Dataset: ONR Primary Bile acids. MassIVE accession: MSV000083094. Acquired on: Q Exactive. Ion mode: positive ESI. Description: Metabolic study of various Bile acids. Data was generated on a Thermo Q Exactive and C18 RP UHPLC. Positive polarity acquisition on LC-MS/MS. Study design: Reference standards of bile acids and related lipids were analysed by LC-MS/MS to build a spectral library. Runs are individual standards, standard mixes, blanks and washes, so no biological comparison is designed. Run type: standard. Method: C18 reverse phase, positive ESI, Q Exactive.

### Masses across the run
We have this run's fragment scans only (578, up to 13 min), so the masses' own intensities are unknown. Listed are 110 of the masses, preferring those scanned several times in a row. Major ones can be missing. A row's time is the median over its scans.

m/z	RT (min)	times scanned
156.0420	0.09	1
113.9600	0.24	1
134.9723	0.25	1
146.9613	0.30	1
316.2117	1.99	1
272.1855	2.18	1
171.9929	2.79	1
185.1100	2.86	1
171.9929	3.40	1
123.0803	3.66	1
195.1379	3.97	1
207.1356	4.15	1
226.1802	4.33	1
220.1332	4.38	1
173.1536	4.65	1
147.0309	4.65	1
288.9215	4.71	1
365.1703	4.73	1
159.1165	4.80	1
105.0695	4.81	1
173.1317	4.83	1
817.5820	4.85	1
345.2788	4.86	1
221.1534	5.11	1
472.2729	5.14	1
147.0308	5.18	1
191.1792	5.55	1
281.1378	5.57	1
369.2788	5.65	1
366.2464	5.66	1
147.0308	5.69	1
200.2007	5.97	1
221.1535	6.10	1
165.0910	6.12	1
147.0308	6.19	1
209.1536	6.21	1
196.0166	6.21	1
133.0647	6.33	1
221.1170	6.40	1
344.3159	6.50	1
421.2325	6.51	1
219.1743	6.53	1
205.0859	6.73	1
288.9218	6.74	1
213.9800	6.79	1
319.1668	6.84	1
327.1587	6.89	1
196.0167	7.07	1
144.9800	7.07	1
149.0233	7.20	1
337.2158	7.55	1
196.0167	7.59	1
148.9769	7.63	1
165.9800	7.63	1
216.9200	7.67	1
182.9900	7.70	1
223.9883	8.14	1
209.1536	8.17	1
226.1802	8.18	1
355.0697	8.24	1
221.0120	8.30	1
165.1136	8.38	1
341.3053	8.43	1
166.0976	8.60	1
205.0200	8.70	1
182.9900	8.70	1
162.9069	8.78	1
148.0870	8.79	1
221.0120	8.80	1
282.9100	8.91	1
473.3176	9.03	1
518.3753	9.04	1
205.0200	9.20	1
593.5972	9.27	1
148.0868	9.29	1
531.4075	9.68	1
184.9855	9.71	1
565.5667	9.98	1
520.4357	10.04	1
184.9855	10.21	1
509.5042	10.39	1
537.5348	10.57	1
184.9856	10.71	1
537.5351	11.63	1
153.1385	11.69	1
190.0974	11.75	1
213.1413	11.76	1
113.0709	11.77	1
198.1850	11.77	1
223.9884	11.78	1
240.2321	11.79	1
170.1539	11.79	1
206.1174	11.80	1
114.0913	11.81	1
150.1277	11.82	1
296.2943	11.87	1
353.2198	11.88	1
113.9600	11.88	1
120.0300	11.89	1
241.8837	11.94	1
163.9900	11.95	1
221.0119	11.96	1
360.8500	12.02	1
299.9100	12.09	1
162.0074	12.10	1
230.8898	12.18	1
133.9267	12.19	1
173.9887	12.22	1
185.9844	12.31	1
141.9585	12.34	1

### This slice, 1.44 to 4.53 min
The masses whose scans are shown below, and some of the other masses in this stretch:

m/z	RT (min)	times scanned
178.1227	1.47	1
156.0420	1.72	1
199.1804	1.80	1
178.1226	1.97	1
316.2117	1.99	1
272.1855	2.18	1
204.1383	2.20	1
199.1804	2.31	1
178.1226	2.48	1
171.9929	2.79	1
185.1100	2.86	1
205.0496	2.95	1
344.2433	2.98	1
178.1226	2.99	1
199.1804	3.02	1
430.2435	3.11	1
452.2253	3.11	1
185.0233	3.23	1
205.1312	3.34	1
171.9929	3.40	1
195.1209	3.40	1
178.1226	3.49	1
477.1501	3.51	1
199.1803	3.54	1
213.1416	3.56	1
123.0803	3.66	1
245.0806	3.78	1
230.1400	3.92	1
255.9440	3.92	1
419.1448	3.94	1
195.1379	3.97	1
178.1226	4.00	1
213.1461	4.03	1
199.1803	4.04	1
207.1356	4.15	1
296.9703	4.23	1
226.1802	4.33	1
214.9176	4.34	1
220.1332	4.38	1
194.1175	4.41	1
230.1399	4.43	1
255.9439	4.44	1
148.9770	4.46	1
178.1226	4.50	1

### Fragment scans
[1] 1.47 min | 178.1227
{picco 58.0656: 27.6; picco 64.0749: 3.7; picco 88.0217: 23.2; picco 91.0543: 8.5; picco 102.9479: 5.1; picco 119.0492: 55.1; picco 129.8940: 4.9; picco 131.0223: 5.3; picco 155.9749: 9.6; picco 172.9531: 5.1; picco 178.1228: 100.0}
The ion is C11H16NO+. Confidence 1.00.
Possible structures for C11H16NO [M]+ (probability): 0.23 trimethyl(phenacyl)azanium, C[N+](C)(C)CC(=O)c1ccccc1 | 0.18 (3-formylphenyl)methyl-trimethylazanium, C[N+](C)(C)Cc1cccc(C=O)c1 | 0.17 (2-formylphenyl)methyl-trimethylazanium, C[N+](C)(C)Cc1ccccc1C=O | 0.04 (4-formylphenyl)methyl-trimethylazanium, C[N+](C)(C)Cc1ccc(C=O)cc1 | 0.38 none of these
Fragment ions: 58.0656 C3H8N+ | 91.0543 C7H7+ (C4H9NO lost) | 119.0492 C8H7O+ (C3H9N lost) | 178.1228 C11H16NO+ (precursor)

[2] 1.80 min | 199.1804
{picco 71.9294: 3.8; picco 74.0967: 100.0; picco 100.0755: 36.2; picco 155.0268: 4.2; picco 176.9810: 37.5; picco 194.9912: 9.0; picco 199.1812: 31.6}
C11H23N2O+; most likely C11H22N2O as [M+H]+. No structure assigned. Confidence 0.95. Class: Organic carbonic acids and derivatives.
Possible structures for C11H22N2O [M+H]+ (probability): 0.21 3-cyclohexyl-1,1-diethylurea, CCN(CC)C(=O)NC1CCCCC1 | 0.79 none of these
Fragment ions: 74.0967 C4H12N+ | 100.0755 C5H10NO+ (C6H13N lost) | 199.1812 C11H23N2O+ (precursor)

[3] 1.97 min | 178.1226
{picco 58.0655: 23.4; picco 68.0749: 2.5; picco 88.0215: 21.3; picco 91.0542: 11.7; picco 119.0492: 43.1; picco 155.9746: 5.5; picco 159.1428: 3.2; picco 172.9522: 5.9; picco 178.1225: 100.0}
The ion is C11H16NO+. Confidence 1.00.
Possible structures for C11H16NO [M]+ (probability): 0.34 (3-formylphenyl)methyl-trimethylazanium, C[N+](C)(C)Cc1cccc(C=O)c1 | 0.27 (2-formylphenyl)methyl-trimethylazanium, C[N+](C)(C)Cc1ccccc1C=O | 0.16 trimethyl(phenacyl)azanium, C[N+](C)(C)CC(=O)c1ccccc1 | 0.04 (4-formylphenyl)methyl-trimethylazanium, C[N+](C)(C)Cc1ccc(C=O)cc1 | 0.19 none of these
Fragment ions: 58.0655 C3H8N+ | 91.0542 C7H7+ (C4H9NO lost) | 119.0492 C8H7O+ (C3H9N lost) | 178.1225 C11H16NO+ (precursor)

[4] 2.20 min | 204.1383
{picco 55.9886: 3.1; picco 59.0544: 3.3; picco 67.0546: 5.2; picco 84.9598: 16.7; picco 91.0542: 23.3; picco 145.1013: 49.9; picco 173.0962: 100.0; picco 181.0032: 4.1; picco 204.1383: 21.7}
The ion is C13H18NO+. Confidence 1.00. Class: Benzene and substituted derivatives.
Fragment ions: 67.0546 C5H7+ | 91.0542 C7H7+ | 145.1013 C11H13+ (C2H5NO lost) | 173.0962 C12H13O+ (CH5N lost) | 204.1383 C13H18NO+ (precursor)

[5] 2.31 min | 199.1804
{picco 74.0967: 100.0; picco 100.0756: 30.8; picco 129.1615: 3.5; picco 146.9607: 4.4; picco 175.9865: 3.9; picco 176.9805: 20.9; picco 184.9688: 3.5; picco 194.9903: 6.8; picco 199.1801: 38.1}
C11H23N2O+; most likely C11H22N2O as [M+H]+. No structure assigned. Confidence 0.95. Class: Organic carbonic acids and derivatives.
Possible structures for C11H22N2O [M+H]+ (probability): 0.21 3-cyclohexyl-1,1-diethylurea, CCN(CC)C(=O)NC1CCCCC1 | 0.79 none of these
Fragment ions: 74.0967 C4H12N+ | 100.0756 C5H10NO+ (C6H13N lost) | 199.1801 C11H23N2O+ (precursor)

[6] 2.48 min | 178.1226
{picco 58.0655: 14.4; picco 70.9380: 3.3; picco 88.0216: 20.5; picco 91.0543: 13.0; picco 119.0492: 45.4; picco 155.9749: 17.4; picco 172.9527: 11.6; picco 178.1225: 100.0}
The ion is C11H16NO+. Confidence 1.00.
Possible structures for C11H16NO [M]+ (probability): 0.23 trimethyl(phenacyl)azanium, C[N+](C)(C)CC(=O)c1ccccc1 | 0.18 (3-formylphenyl)methyl-trimethylazanium, C[N+](C)(C)Cc1cccc(C=O)c1 | 0.17 (2-formylphenyl)methyl-trimethylazanium, C[N+](C)(C)Cc1ccccc1C=O | 0.04 (4-formylphenyl)methyl-trimethylazanium, C[N+](C)(C)Cc1ccc(C=O)cc1 | 0.38 none of these
Fragment ions: 58.0655 C3H8N+ | 91.0543 C7H7+ (C4H9NO lost) | 119.0492 C8H7O+ (C3H9N lost) | 178.1225 C11H16NO+ (precursor)

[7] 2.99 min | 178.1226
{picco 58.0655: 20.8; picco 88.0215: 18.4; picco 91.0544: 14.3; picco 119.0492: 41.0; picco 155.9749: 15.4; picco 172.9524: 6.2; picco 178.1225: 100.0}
The ion is C11H16NO+. Confidence 1.00.
Possible structures for C11H16NO [M]+ (probability): 0.23 trimethyl(phenacyl)azanium, C[N+](C)(C)CC(=O)c1ccccc1 | 0.18 (3-formylphenyl)methyl-trimethylazanium, C[N+](C)(C)Cc1cccc(C=O)c1 | 0.17 (2-formylphenyl)methyl-trimethylazanium, C[N+](C)(C)Cc1ccccc1C=O | 0.04 (4-formylphenyl)methyl-trimethylazanium, C[N+](C)(C)Cc1ccc(C=O)cc1 | 0.38 none of these
Fragment ions: 58.0655 C3H8N+ | 91.0544 C7H7+ (C4H9NO lost) | 119.0492 C8H7O+ (C3H9N lost) | 178.1225 C11H16NO+ (precursor)

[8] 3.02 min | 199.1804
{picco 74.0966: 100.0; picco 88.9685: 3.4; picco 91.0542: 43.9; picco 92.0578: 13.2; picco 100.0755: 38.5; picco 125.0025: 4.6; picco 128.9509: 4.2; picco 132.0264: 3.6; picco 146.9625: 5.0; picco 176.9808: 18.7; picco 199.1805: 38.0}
C11H23N2O+; most likely C11H22N2O as [M+H]+. No structure assigned. Confidence 0.93. Class: Organic carbonic acids and derivatives.
Possible structures for C11H22N2O [M+H]+ (probability): 0.21 3-cyclohexyl-1,1-diethylurea, CCN(CC)C(=O)NC1CCCCC1 | 0.79 none of these
Fragment ions: 74.0966 C4H12N+ | 91.0542 C7H7+ | 100.0755 C5H10NO+ (C6H13N lost) | 199.1805 C11H23N2O+ (precursor)

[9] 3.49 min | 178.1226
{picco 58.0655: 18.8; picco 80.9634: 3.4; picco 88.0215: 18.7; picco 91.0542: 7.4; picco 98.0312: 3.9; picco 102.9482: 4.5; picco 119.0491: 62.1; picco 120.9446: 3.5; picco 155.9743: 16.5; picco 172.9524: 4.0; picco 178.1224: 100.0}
The ion is C11H16NO+. Confidence 1.00.
Possible structures for C11H16NO [M]+ (probability): 0.23 trimethyl(phenacyl)azanium, C[N+](C)(C)CC(=O)c1ccccc1 | 0.18 (3-formylphenyl)methyl-trimethylazanium, C[N+](C)(C)Cc1cccc(C=O)c1 | 0.17 (2-formylphenyl)methyl-trimethylazanium, C[N+](C)(C)Cc1ccccc1C=O | 0.04 (4-formylphenyl)methyl-trimethylazanium, C[N+](C)(C)Cc1ccc(C=O)cc1 | 0.38 none of these
Fragment ions: 58.0655 C3H8N+ | 91.0542 C7H7+ (C4H9NO lost) | 119.0491 C8H7O+ (C3H9N lost) | 178.1224 C11H16NO+ (precursor)

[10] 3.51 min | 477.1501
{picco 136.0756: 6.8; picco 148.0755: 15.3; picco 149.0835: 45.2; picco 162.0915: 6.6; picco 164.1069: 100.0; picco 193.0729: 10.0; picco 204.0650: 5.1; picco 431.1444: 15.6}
C22H25N2O10+; most likely C22H24N2O10 as [M+H]+. No structure assigned. Confidence 1.00. Class: Carboxylic acids and derivatives.
Fragment ions: 136.0756 C8H10NO+ | 148.0755 C9H10NO+ | 149.0835 C9H11NO+• | 162.0915 C10H12NO+ | 164.1069 C10H14NO+ | 193.0729 C10H11NO3+• | 204.0650 C11H10NO3+ | 431.1444 C21H23N2O8+ (CH2O2 lost)

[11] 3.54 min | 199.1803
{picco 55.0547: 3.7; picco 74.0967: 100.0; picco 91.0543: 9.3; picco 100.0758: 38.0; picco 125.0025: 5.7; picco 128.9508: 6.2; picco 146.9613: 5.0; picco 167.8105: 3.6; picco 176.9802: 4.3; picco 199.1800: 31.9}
C11H23N2O+; most likely C11H22N2O as [M+H]+. No structure assigned. Confidence 0.93. Class: Organic carbonic acids and derivatives.
Possible structures for C11H22N2O [M+H]+ (probability): 0.20 3-cyclohexyl-1,1-diethylurea, CCN(CC)C(=O)NC1CCCCC1 | 0.80 none of these
Fragment ions: 74.0967 C4H12N+ | 91.0543 C7H7+ | 100.0758 C5H10NO+ (C6H13N lost) | 199.1800 C11H23N2O+ (precursor)

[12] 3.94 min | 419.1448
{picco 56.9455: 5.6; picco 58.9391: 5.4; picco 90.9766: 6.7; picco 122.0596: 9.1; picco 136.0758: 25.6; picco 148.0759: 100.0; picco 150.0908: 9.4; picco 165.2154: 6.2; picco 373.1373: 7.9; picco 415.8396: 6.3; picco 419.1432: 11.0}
Tentative formulas, best first: C20H23N2O8+, score 0.91. Top candidate: [M+H]+ of C20H22N2O8. If C20H23N2O8+: assigned product ions: 150.0908 C9H12NO+, 148.0759 C9H10NO+, 136.0758 C8H10NO+, 122.0596 C7H8NO+.

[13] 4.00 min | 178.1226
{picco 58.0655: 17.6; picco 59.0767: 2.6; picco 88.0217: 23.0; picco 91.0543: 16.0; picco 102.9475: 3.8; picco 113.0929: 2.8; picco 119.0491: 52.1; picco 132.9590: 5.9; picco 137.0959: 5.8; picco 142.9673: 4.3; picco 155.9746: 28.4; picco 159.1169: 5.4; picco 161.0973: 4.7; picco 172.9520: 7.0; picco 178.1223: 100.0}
The ion is C11H16NO+. Confidence 1.00.
Possible structures for C11H16NO [M]+ (probability): 0.23 trimethyl(phenacyl)azanium, C[N+](C)(C)CC(=O)c1ccccc1 | 0.18 (3-formylphenyl)methyl-trimethylazanium, C[N+](C)(C)Cc1cccc(C=O)c1 | 0.17 (2-formylphenyl)methyl-trimethylazanium, C[N+](C)(C)Cc1ccccc1C=O | 0.04 (4-formylphenyl)methyl-trimethylazanium, C[N+](C)(C)Cc1ccc(C=O)cc1 | 0.38 none of these
Fragment ions: 58.0655 C3H8N+ | 91.0543 C7H7+ (C4H9NO lost) | 119.0491 C8H7O+ (C3H9N lost) | 137.0959 C9H13O+ (C2H3N lost) | 178.1223 C11H16NO+ (precursor)

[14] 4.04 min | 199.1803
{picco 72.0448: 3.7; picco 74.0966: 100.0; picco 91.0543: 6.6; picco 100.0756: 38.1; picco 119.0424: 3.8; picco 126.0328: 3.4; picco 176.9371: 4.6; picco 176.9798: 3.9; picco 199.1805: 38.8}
C11H23N2O+; most likely C11H22N2O as [M+H]+. No structure assigned. Confidence 0.95. Class: Organic carbonic acids and derivatives.
Possible structures for C11H22N2O [M+H]+ (probability): 0.21 3-cyclohexyl-1,1-diethylurea, CCN(CC)C(=O)NC1CCCCC1 | 0.79 none of these
Fragment ions: 74.0966 C4H12N+ | 91.0543 C7H7+ | 100.0756 C5H10NO+ (C6H13N lost) | 199.1805 C11H23N2O+ (precursor)

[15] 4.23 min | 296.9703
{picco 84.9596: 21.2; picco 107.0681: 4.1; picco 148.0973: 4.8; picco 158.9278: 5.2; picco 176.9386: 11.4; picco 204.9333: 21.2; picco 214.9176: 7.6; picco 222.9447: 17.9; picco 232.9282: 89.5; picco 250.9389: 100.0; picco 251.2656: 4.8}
Likely inorganic or metal-containing ion. Confidence 0.80.

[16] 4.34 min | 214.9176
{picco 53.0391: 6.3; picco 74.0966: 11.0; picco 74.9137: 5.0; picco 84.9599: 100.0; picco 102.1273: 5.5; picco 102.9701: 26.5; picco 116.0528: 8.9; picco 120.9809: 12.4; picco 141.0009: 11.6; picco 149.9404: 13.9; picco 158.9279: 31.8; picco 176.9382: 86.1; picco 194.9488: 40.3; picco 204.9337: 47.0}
Likely inorganic or metal-containing ion. Confidence 0.80.

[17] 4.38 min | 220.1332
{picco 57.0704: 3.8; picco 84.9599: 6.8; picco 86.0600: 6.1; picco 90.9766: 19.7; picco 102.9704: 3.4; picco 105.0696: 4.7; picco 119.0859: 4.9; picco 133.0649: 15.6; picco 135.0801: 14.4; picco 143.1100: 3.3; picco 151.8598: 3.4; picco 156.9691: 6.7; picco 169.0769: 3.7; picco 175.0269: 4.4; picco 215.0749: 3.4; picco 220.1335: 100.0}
Best ion formula, uncertain: C13H18NO2+.

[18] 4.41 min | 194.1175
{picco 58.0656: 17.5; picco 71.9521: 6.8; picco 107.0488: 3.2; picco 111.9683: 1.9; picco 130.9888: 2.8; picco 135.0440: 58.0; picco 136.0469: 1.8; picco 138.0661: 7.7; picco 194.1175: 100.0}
The ion is C11H16NO2+. This scan alone may not settle the call. Confidence 0.98.
Fragment ions: 58.0656 C3H8N+ | 107.0488 C7H7O+ (C4H9NO lost) | 135.0440 C8H7O2+ (C3H9N lost) | 194.1175 C11H16NO2+ (precursor)

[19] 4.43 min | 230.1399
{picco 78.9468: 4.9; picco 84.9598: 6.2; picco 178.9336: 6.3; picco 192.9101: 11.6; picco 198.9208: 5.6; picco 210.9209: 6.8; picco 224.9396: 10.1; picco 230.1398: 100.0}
Likely inorganic or metal-containing ion. This scan alone may not settle the call. Confidence 0.78.

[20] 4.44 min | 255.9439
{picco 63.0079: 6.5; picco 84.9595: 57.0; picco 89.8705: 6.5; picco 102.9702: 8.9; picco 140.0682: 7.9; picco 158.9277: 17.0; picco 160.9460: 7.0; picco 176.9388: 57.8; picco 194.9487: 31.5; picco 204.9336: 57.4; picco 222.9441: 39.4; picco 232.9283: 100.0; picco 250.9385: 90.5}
Likely inorganic or metal-containing ion. Confidence 0.80.

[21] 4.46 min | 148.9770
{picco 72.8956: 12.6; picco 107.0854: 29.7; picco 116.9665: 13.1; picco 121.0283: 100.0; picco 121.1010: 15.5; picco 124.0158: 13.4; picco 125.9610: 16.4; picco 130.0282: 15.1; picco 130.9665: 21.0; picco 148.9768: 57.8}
Likely inorganic or metal-containing ion. Confidence 0.80.

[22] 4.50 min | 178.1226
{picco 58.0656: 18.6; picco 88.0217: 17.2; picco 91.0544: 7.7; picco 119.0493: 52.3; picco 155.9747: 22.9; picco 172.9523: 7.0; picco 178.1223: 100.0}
The ion is C11H16NO+. Confidence 1.00.
Possible structures for C11H16NO [M]+ (probability): 0.23 trimethyl(phenacyl)azanium, C[N+](C)(C)CC(=O)c1ccccc1 | 0.18 (3-formylphenyl)methyl-trimethylazanium, C[N+](C)(C)Cc1cccc(C=O)c1 | 0.17 (2-formylphenyl)methyl-trimethylazanium, C[N+](C)(C)Cc1ccccc1C=O | 0.04 (4-formylphenyl)methyl-trimethylazanium, C[N+](C)(C)Cc1ccc(C=O)cc1 | 0.38 none of these
Fragment ions: 58.0656 C3H8N+ | 91.0544 C7H7+ (C4H9NO lost) | 119.0493 C8H7O+ (C3H9N lost) | 178.1223 C11H16NO+ (precursor)

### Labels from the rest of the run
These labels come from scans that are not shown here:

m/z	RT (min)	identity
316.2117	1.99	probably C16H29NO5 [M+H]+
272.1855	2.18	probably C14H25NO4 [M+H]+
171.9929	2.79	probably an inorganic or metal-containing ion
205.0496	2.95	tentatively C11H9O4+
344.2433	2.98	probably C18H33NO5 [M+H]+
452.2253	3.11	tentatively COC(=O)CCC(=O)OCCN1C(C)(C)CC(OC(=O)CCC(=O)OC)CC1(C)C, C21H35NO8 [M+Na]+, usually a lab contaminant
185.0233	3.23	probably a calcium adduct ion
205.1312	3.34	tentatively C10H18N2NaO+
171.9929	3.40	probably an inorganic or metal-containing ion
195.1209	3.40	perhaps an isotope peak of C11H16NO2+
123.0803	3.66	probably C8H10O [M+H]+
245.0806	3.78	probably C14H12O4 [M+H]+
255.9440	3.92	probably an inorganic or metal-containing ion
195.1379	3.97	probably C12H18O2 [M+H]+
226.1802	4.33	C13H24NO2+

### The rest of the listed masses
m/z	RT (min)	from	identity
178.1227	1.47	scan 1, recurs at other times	C11H16NO+ (perhaps background, or a peak's tail)
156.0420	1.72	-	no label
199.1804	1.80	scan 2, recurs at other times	probably C11H22N2O [M+H]+ (perhaps background, or a peak's tail)
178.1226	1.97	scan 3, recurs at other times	C11H16NO+ (perhaps background, or a peak's tail)
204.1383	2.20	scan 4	C13H18NO+
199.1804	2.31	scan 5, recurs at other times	probably C11H22N2O [M+H]+ (perhaps background, or a peak's tail)
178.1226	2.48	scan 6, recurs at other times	C11H16NO+ (perhaps background, or a peak's tail)
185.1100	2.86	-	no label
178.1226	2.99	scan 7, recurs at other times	C11H16NO+ (perhaps background, or a peak's tail)
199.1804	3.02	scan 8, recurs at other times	probably C11H22N2O [M+H]+ (perhaps background, or a peak's tail)
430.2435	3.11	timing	probably [M+H]+ of the molecule that gives 452.2253 (C21H35NO8), usually a lab contaminant
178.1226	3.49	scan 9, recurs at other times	C11H16NO+ (perhaps background, or a peak's tail)
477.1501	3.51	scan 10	probably C22H24N2O10 [M+H]+
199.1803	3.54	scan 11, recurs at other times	probably C11H22N2O [M+H]+ (perhaps background, or a peak's tail)
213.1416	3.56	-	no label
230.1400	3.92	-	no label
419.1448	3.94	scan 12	no label
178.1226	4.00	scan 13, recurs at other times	C11H16NO+ (perhaps background, or a peak's tail)
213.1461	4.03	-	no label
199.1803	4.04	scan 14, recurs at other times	probably C11H22N2O [M+H]+ (perhaps background, or a peak's tail)
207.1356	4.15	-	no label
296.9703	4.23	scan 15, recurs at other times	probably an inorganic or metal-containing ion (perhaps background, or a peak's tail)
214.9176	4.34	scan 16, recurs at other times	probably an inorganic or metal-containing ion (perhaps background, or a peak's tail)
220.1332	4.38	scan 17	tentatively C13H18NO2+
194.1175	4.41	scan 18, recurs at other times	probably C11H16NO2+ (perhaps background, or a peak's tail)
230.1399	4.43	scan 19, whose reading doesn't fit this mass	no label
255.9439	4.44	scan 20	probably an inorganic or metal-containing ion
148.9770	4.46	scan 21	probably an inorganic or metal-containing ion
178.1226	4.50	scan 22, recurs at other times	C11H16NO+ (perhaps background, or a peak's tail)

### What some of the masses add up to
- At 3.11 min, 2 masses probably come from one molecule, tentatively COC(=O)CCC(=O)OCCN1C(C)(C)CC(OC(=O)CCC(=O)OC)CC1(C)C (C21H35NO8), usually a lab contaminant: 452.2253 [M+Na]+ and 430.2435 [M+H]+.